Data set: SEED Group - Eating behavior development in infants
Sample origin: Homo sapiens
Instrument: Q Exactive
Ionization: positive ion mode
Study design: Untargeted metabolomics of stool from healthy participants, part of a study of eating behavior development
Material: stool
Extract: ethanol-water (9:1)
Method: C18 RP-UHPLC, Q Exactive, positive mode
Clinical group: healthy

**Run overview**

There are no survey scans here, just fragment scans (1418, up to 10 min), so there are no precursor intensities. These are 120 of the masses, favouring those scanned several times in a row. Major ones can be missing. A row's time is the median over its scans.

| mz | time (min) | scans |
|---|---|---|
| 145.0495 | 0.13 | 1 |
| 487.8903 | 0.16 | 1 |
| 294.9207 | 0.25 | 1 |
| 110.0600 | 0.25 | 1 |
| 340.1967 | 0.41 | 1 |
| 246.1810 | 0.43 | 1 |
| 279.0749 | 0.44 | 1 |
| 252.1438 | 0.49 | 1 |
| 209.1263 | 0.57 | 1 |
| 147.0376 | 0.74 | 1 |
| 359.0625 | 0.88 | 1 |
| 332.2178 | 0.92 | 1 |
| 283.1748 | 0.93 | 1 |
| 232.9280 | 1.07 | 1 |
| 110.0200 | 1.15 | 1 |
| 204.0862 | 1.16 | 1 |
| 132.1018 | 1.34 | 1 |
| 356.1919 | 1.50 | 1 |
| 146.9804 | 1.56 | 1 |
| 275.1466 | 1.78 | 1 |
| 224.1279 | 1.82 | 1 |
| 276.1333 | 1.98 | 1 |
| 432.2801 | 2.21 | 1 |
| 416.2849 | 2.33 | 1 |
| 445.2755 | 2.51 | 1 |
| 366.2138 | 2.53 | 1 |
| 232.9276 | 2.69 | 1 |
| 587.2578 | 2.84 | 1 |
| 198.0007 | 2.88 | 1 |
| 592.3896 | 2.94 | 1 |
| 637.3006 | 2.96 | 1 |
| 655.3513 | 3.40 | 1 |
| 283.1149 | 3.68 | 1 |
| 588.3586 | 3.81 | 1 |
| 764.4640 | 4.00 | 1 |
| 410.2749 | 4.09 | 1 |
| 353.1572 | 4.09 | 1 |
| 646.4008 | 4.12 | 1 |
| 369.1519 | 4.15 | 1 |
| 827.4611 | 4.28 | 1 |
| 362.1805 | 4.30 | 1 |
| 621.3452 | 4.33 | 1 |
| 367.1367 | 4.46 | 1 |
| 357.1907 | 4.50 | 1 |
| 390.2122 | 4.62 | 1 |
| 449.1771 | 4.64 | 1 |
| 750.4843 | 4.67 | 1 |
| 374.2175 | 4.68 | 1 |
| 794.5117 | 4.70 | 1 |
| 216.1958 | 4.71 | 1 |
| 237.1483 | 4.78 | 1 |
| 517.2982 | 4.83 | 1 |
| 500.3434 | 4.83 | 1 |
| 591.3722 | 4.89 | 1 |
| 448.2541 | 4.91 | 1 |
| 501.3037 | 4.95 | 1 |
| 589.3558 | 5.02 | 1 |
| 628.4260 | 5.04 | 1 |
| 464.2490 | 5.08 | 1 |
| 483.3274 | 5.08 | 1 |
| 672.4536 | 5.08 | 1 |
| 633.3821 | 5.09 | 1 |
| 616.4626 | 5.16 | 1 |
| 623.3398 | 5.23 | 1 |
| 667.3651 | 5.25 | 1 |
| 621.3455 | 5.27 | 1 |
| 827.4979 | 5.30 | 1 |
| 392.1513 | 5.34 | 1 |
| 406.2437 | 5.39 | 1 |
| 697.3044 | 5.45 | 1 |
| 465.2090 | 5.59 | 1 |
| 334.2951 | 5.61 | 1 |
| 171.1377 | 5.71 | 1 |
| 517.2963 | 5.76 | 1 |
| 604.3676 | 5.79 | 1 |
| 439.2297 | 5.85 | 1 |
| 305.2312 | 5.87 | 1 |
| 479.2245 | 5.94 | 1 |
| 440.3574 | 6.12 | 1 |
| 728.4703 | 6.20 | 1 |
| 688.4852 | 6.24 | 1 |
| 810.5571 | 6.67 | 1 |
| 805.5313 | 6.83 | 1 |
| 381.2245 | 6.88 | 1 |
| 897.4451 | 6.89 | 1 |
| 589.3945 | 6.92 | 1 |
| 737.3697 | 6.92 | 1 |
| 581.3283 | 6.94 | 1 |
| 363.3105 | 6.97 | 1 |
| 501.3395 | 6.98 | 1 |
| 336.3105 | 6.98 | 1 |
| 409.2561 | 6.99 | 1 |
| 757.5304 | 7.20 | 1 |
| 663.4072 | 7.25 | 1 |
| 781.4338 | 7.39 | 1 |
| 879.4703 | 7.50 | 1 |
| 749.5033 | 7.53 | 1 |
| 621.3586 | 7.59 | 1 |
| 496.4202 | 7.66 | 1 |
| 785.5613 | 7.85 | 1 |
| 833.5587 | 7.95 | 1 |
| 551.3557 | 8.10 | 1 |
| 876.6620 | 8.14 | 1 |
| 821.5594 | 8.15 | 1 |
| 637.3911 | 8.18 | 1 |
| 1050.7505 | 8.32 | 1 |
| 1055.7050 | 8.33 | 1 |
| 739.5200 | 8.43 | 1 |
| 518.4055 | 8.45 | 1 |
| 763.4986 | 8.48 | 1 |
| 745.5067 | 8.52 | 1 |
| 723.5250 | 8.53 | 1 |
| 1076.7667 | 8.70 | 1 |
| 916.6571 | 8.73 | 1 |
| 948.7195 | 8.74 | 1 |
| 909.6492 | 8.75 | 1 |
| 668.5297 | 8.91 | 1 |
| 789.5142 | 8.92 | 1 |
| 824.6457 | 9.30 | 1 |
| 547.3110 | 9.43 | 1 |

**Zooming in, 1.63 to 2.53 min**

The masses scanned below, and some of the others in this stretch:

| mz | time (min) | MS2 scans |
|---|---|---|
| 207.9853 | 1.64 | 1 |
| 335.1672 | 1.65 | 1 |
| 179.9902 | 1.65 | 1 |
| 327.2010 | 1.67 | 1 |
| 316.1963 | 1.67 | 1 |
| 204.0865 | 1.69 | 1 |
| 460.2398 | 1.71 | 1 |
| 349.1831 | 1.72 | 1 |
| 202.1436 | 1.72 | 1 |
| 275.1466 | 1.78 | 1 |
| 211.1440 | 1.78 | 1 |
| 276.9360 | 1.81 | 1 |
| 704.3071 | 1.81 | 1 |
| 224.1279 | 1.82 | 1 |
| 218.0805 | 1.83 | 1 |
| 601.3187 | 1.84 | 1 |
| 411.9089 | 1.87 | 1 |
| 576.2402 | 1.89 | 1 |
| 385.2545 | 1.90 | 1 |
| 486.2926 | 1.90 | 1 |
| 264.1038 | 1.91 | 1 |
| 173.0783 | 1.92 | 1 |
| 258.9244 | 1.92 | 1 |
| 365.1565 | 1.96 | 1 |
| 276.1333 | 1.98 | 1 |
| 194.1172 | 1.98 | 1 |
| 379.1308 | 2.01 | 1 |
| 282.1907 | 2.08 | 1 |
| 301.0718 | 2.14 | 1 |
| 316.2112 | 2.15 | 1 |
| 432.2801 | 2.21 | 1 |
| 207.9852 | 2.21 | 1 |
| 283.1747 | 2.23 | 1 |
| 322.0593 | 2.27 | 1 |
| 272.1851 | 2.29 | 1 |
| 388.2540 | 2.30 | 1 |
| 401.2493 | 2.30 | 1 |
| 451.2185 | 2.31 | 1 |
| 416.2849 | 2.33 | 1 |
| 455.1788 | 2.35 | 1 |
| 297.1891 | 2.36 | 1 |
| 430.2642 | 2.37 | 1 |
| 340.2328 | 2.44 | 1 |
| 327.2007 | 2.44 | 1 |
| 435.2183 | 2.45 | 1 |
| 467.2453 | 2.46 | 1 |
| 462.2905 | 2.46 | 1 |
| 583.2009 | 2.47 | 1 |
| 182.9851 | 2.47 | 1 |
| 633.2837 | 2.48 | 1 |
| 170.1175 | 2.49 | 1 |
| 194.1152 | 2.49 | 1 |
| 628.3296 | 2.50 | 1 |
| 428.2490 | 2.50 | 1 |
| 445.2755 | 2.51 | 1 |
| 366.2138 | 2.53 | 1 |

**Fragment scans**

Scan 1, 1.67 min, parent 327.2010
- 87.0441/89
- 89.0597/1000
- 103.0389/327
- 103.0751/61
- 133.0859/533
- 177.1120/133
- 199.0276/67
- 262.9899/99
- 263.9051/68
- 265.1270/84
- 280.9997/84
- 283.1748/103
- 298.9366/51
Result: Best structure, with high confidence: heptaethylene glycol, OCCOCCOCCOCCOCCOCCOCCO (C14H30O8, [M+H]+). Confidence 0.94.
Candidates for C14H30O8 [M+H]+, with the chance of each:
- heptaethylene glycol, OCCOCCOCCOCCOCCOCCOCCO: 0.94
- not listed: 0.06
Fragment ions:
- 87.0441: C4H7O2+
- 89.0597: C4H9O2+ (*CCOCCO)
- 103.0389: C4H7O3+
- 103.0751: C5H11O2+
- 177.1120: C8H17O4+ (*CCOCCOCCOCCO)
- 265.1270: C11H21O7+
- 283.1748: C12H27O7+ (C2H4O lost)

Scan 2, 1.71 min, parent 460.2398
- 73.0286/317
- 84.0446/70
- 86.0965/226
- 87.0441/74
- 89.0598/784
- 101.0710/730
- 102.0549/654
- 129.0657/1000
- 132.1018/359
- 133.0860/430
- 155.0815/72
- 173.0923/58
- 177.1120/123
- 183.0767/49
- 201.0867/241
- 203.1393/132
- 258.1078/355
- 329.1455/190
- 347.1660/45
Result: Ion C19H34N5O8+, likely [M+H]+ of C19H33N5O8; structure open. Confidence 0.93.
Fragment ions:
- 73.0286: C3H5O2+
- 84.0446: C4H6NO+
- 86.0965: C5H12N+
- 87.0441: C4H7O2+
- 89.0598: C4H9O2+
- 101.0710: C4H9N2O+
- 102.0549: C4H8NO2+
- 129.0657: C5H9N2O2+
- 132.1018: C6H14NO2+
- 155.0815: C7H11N2O2+
- 173.0923: C7H13N2O3+
- 177.1120: C8H17O4+
- 183.0767: C8H11N2O3+
- 201.0867: C8H13N2O4+
- 203.1393: C9H19N2O3+
- 258.1078: C10H16N3O5+
- 329.1455: C13H21N4O6+

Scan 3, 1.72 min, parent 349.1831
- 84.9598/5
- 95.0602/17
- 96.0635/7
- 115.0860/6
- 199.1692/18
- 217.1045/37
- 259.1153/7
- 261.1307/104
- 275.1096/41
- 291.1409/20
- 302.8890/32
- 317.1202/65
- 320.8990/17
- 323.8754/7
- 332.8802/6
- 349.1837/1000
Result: Elutes with scan 1, and together they fit one molecule, C14H30O8, as [M+H]+ there and [M+Na]+ here. So this ion is probably C14H30NaO8+.
Fragment ions:
- 199.1692: C12H23O2+
- 217.1045: C8H18NaO5+
- 259.1153: C10H20NaO6+ (C4H10O2 lost)
- 261.1307: C10H22NaO6+ (C4H8O2 lost)
- 275.1096: C10H20NaO7+ (C4H10O lost)
- 291.1409: C11H24NaO7+ (C3H6O lost)
- 349.1837: C14H30NaO8+ (precursor)

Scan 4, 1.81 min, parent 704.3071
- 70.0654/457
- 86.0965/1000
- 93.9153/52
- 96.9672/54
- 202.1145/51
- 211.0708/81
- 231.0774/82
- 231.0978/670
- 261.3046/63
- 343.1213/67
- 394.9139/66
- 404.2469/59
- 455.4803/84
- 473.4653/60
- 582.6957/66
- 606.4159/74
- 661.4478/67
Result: By mass alone: 86.0965 C5H12N+, 70.0654 C4H8N+.

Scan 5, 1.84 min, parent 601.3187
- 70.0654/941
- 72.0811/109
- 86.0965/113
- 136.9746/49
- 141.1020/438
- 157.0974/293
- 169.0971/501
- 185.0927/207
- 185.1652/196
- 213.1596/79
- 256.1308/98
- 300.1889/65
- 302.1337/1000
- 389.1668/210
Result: Ion C26H45N6O10+, likely [M+H]+ of C26H44N6O10; structure open. Confidence 1.00.
Fragment ions:
- 70.0654: C4H8N+
- 72.0811: C4H10N+
- 86.0965: C5H12N+
- 141.1020: C7H13N2O+
- 157.0974: C7H13N2O2+
- 169.0971: C8H13N2O2+
- 185.0927: C8H13N2O3+
- 185.1652: C10H21N2O+
- 213.1596: C11H21N2O2+
- 300.1889: C9H26N5O6+
- 302.1337: C12H20N3O6+
- 389.1668: C15H25N4O8+

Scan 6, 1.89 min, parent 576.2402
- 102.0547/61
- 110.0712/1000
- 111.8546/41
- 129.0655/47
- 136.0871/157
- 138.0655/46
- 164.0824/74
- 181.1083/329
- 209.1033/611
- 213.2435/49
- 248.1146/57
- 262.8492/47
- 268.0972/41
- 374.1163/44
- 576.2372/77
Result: Tentative composition C25H34N7O9+. Confidence 0.53.
Candidates for C25H33N7O9 [M+H]+, with the chance of each:
- CC(NC(=O)C(Cc1cnc[nH]1)NC(=O)C(N)CCC(=O)O)C(=O)NCC(=O)NC(Cc1ccc(O)cc1)C(=O)O (in silico): 0.10
- not listed: 0.90
Fragment ions:
- 102.0547: C4H8NO2+
- 110.0712: C5H8N3+
- 129.0655: C5H9N2O2+
- 136.0871: C7H10N3+
- 138.0655: C6H8N3O+
- 164.0824: C8H10N3O+
- 268.0972: C16H14NO3+
- 576.2372: C25H34N7O9+ (precursor)

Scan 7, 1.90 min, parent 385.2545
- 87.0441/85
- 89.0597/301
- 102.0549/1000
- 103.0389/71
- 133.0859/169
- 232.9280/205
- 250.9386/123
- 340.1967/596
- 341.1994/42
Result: Ion formula C16H37N2O8+; adduct and structure open. This ion alone may not settle the call. Confidence 0.96.
Fragment ions:
- 87.0441: C4H7O2+
- 89.0597: C4H9O2+
- 102.0549: C4H8NO2+
- 103.0389: C4H7O3+
- 340.1967: C14H30NO8+ (C2H7N lost)

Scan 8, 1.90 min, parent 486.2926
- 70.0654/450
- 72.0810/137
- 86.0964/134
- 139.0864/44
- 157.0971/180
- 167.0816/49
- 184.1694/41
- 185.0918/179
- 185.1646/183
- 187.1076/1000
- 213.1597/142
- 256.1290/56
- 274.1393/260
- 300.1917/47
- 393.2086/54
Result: Ion C22H40N5O7+, likely [M+H]+ of C22H39N5O7; structure open. Confidence 1.00.
Candidates for C22H39N5O7 [M+H]+, with the chance of each:
- CC(C)CC(NC(=O)C(N)C(C)C)C(=O)NC(CO)C(=O)N1CCCC1C(=O)NC(C)C(=O)O: 0.11
- CCC(C)C(NC(=O)C(N)C(C)C)C(=O)NC(CO)C(=O)N1CCCC1C(=O)NC(C)C(=O)O (in silico): 0.03
- not listed: 0.86
Fragment ions:
- 70.0654: C4H8N+
- 72.0810: C4H10N+
- 86.0964: C5H12N+
- 139.0864: C7H11N2O+
- 157.0971: C7H13N2O2+
- 167.0816: C8H11N2O2+
- 184.1694: C11H22NO+
- 185.0918: C8H13N2O3+
- 185.1646: C10H21N2O+
- 187.1076: C8H15N2O3+
- 213.1597: C11H21N2O2+
- 256.1290: C11H18N3O4+
- 274.1393: C11H20N3O5+
- 300.1917: C14H26N3O4+

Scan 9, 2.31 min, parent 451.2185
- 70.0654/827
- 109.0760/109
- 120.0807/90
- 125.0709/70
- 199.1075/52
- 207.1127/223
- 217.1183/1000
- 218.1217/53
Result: Ion C21H31N4O7+, likely [M+H]+ of C21H30N4O7; structure open. Confidence 0.98. Class: Polypeptides.
Candidates for C21H30N4O7 [M+H]+, with the chance of each:
- CC(O)C(NC(=O)C1CCCN1C(=O)C(Cc1ccccc1)NC(=O)C(N)CO)C(=O)O (in silico): 0.22
- not listed: 0.78
Fragment ions:
- 70.0654: C4H8N+
- 109.0760: C6H9N2+
- 120.0807: C8H10N+
- 125.0709: C6H9N2O+
- 199.1075: C9H15N2O3+
- 207.1127: C11H15N2O2+
- 217.1183: C9H17N2O4+

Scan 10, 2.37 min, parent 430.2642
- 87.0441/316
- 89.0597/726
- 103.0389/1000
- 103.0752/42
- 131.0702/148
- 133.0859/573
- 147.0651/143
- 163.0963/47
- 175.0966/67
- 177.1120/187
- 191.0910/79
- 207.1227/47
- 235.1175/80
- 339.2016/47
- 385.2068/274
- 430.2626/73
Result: [M+NH4]+ of C18H36O10; best candidate, uncertain: CCOC(=O)COCCOCCOCCOCCOCCOCCOCCO. Confidence 0.69. Class: Carboxylic acids and derivatives.
Candidates for C18H36O10 [M+NH4]+, with the chance of each:
- CCOC(=O)COCCOCCOCCOCCOCCOCCOCCO: 0.69
- COC(=O)CCOCCOCCOCCOCCOCCOCCOCCO: 0.05
- not listed: 0.26
Fragment ions:
- 87.0441: C4H7O2+
- 89.0597: C4H9O2+
- 103.0389: C4H7O3+
- 103.0752: C5H11O2+
- 131.0702: C6H11O3+
- 147.0651: C6H11O4+
- 163.0963: C7H15O4+
- 175.0966: C8H15O4+
- 177.1120: C8H17O4+
- 191.0910: C8H15O5+
- 207.1227: C9H19O5+
- 235.1175: C10H19O6+
- 339.2016: C15H31O8+ (C3H9NO2 lost)
- 385.2068: C16H33O10+ (C2H7N lost)
- 430.2626: C18H40NO10+ (precursor)

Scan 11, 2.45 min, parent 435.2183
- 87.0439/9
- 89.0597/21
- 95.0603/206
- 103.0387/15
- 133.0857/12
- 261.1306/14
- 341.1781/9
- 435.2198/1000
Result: Appears at about the same time as scan 10, and the two masses fit one molecule, C18H36O10, as [M+NH4]+ there and [M+Na]+ here. So this ion is probably C18H36NaO10+.

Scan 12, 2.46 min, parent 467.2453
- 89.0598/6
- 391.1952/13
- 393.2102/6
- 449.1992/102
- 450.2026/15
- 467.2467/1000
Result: Ion formula C19H40NaO11+; adduct and structure open. This ion alone may not settle the call.

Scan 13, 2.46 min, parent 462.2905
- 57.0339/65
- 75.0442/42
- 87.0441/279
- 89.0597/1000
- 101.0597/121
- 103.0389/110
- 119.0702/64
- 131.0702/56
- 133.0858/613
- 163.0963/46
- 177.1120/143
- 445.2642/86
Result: Ion C19H44NO11+, likely [M+NH4]+ of C19H40O11; structure open. Confidence 0.98.
Candidates for C19H40O11 [M+NH4]+, with the chance of each:
- OCCOCCOCCOCCOCCOCCOCCOCCOCC(O)CO (in silico): 0.08
- OCCOCCOCCOCCOCCOCCOCCOCCOCCOCO: 0.03
- not listed: 0.89
Fragment ions:
- 57.0339: C3H5O+
- 75.0442: C3H7O2+
- 87.0441: C4H7O2+
- 89.0597: C4H9O2+
- 101.0597: C5H9O2+
- 103.0389: C4H7O3+
- 119.0702: C5H11O3+
- 131.0702: C6H11O3+
- 163.0963: C7H15O4+
- 177.1120: C8H17O4+
- 445.2642: C19H41O11+ (NH3 lost)

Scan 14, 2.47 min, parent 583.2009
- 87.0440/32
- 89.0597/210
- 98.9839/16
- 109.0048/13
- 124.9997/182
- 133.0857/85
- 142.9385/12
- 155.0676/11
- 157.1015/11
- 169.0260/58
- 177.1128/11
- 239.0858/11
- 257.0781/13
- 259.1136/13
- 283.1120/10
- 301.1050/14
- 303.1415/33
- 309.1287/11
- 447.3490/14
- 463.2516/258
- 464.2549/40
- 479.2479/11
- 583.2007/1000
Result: By mass alone: 89.0597 C4H9O2+, 87.0440 C4H7O2+.

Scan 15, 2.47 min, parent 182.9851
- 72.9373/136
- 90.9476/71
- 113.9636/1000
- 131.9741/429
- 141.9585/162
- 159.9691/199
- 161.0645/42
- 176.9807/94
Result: Reads as inorganic or metal-containing ion. Confidence 0.80.

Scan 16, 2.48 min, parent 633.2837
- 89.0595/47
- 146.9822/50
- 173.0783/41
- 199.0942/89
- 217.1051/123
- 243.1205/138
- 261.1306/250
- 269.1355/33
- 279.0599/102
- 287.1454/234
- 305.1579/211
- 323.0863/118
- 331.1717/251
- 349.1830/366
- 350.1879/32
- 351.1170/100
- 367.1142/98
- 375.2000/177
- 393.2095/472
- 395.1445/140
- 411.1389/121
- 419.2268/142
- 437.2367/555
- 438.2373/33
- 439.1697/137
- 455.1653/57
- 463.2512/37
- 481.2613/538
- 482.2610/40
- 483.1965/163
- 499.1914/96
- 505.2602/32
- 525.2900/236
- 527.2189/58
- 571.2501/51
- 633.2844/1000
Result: Tentative composition C27H42N6NaO10+. This ion alone may not settle the call. Confidence 0.68.
Fragment ions:
- 89.0595: C4H9O2+
- 633.2844: C27H42N6NaO10+ (precursor)

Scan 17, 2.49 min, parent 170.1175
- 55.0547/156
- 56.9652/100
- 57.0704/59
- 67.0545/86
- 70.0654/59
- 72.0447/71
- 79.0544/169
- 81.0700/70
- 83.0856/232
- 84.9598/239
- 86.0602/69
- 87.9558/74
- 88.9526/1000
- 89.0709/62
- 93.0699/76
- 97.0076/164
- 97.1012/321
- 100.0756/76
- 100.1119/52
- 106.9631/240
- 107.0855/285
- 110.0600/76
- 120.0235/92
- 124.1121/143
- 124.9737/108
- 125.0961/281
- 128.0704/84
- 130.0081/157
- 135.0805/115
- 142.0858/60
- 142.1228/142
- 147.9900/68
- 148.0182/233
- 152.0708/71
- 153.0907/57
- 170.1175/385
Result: Ion formula C9H16NO2+; adduct and structure open.

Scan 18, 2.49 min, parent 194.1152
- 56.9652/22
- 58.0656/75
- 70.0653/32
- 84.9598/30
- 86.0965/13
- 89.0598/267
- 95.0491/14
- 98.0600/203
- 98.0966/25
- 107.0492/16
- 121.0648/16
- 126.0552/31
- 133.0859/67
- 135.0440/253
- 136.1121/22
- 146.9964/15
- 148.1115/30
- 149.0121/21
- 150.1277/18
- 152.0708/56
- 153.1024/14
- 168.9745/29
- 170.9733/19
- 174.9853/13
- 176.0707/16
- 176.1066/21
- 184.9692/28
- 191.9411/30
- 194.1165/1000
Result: Tentative composition C9H17NNaO2+. This spectrum alone may not be enough to confirm it. Confidence 0.71.
Candidates for C9H17NO2 [M+Na]+, with the chance of each:
- gabapentin, NCC1(CC(=O)O)CCCCC1: 0.53
- not listed: 0.47
Fragment ions:
- 58.0656: C3H8N+
- 70.0653: C4H8N+
- 86.0965: C5H12N+
- 95.0491: C6H7O+
- 98.0600: C5H8NO+ (C4H9NaO lost)
- 98.0966: C6H12N+ (C3H5NaO2 lost)
- 107.0492: C7H7O+
- 121.0648: C8H9O+
- 136.1121: C9H14N+
- 194.1165: C9H17NNaO2+ (precursor)

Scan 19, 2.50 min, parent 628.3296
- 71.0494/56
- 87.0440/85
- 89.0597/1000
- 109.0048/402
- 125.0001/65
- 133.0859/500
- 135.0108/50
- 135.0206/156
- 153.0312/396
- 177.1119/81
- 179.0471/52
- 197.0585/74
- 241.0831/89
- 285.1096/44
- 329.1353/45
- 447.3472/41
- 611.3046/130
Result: Ion C27H46N7O10+, likely [M+H]+ of C27H45N7O10; structure open. This scan alone may not settle the call. Confidence 0.84.
Fragment ions:
- 71.0494: C4H7O+
- 87.0440: C4H7O2+
- 89.0597: C4H9O2+
- 177.1119: C8H17O4+
- 447.3472: C24H43N6O2+
- 611.3046: C27H43N6O10+ (NH3 lost)

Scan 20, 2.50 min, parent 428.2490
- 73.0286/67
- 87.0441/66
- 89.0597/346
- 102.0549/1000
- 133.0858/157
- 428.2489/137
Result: Ion C18H38NO10+, likely [M+H]+ of C18H37NO10; structure open. Confidence 0.89.
Candidates for C18H37NO10 [M+H]+, with the chance of each:
- NC(=O)COCCOCCOCCOCCOCCOCCOCCOCCO (in silico): 0.06
- CNC(=O)OCCOCCOCCOCCOCCOCCOCCOCCO (in silico): 0.06
- not listed: 0.88
Fragment ions:
- 73.0286: C3H5O2+
- 87.0441: C4H7O2+
- 89.0597: C4H9O2+
- 102.0549: C4H8NO2+
- 428.2489: C18H38NO10+ (precursor)

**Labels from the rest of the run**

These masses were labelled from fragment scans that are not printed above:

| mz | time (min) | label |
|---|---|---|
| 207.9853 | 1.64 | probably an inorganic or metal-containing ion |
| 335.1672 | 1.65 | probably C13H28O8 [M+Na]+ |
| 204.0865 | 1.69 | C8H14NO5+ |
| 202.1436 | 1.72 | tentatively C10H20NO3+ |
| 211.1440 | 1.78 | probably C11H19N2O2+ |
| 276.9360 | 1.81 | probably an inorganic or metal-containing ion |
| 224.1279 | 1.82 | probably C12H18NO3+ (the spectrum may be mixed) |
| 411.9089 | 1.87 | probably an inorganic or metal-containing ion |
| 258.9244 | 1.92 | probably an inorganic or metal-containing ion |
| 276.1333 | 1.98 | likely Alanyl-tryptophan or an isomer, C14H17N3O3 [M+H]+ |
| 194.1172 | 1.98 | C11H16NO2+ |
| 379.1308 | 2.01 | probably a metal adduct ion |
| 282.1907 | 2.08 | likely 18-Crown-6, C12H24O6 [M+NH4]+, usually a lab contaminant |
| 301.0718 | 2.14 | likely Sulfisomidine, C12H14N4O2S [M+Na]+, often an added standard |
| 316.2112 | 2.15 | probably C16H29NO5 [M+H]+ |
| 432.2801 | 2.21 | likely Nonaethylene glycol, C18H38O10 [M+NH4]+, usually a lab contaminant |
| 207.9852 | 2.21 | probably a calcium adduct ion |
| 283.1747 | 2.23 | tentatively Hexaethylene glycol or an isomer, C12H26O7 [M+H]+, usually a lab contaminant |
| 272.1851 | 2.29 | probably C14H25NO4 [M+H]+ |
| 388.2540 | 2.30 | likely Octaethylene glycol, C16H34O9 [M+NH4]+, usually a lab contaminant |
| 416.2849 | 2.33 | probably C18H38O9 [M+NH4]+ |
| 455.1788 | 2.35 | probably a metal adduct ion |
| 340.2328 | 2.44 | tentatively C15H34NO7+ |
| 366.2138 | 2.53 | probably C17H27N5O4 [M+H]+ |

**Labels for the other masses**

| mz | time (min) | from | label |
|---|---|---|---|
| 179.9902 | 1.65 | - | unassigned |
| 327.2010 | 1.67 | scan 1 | heptaethylene glycol, C14H30O8 [M+H]+, usually a lab contaminant |
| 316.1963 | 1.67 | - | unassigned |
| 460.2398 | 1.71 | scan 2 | probably C19H33N5O8 [M+H]+ |
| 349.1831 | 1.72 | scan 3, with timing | probably [M+Na]+ of the molecule that gives 327.2010 (heptaethylene glycol), usually a lab contaminant |
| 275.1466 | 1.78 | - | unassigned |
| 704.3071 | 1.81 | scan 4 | unassigned |
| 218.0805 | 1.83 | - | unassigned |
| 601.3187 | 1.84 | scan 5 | probably C26H44N6O10 [M+H]+ |
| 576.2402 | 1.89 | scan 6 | tentatively C25H34N7O9+ |
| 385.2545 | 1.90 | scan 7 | probably C16H37N2O8+ |
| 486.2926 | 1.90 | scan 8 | probably C22H39N5O7 [M+H]+ |
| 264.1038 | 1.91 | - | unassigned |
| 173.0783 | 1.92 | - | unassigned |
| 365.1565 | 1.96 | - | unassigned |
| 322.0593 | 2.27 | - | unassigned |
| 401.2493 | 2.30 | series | probably an ethoxylated polymer, in a series with steps of C2H4O |
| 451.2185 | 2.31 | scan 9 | probably C21H30N4O7 [M+H]+ |
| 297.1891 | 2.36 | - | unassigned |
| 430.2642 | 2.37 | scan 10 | tentatively CCOC(=O)COCCOCCOCCOCCOCCOCCOCCO, C18H36O10 [M+NH4]+, usually a lab contaminant |
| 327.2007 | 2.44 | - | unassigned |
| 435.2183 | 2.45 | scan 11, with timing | probably [M+Na]+ of the molecule that gives 430.2642 (tentatively CCOC(=O)COCCOCCOCCOCCOCCOCCOCCO), usually a lab contaminant |
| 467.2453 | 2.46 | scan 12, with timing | probably [M+Na]+ of the molecule that gives 462.2905 (C19H40O11), in a PEG-type series, so probably a contaminant |
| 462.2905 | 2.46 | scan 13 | probably C19H40O11 [M+NH4]+, in a PEG-type series, so probably a contaminant |
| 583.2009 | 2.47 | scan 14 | unassigned |
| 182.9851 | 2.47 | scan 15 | probably an inorganic or metal-containing ion |
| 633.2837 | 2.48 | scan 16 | tentatively C27H42N6NaO10+ |
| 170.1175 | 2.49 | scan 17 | probably C9H16NO2+ |
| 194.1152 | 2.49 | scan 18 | tentatively C9H17NNaO2+ |
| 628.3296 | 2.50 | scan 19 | probably C27H45N7O10 [M+H]+ |
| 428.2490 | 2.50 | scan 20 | probably C18H37NO10 [M+H]+, in a PEG-type series, so probably a contaminant |
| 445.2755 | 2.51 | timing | probably [M+NH4]+ of the molecule that gives 428.2490 (C18H37NO10), in a PEG-type series, so probably a contaminant |

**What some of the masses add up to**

- At 1.67 min, 2 masses probably come from one molecule, heptaethylene glycol (C14H30O8), usually a lab contaminant: 327.2010 [M+H]+ and 349.1831 [M+Na]+.
- At 2.37 min, 2 masses probably come from one molecule, tentatively CCOC(=O)COCCOCCOCCOCCOCCOCCOCCO (C18H36O10), usually a lab contaminant: 430.2642 [M+NH4]+ and 435.2183 [M+Na]+.
- At 2.46 min, 2 masses probably come from one molecule, C19H40O11, in a PEG-type series, so probably a contaminant: 462.2905 [M+NH4]+ and 467.2453 [M+Na]+.
- At 2.50 min, 2 masses probably come from one molecule, C18H37NO10, in a PEG-type series, so probably a contaminant: 428.2490 [M+H]+ and 445.2755 [M+NH4]+.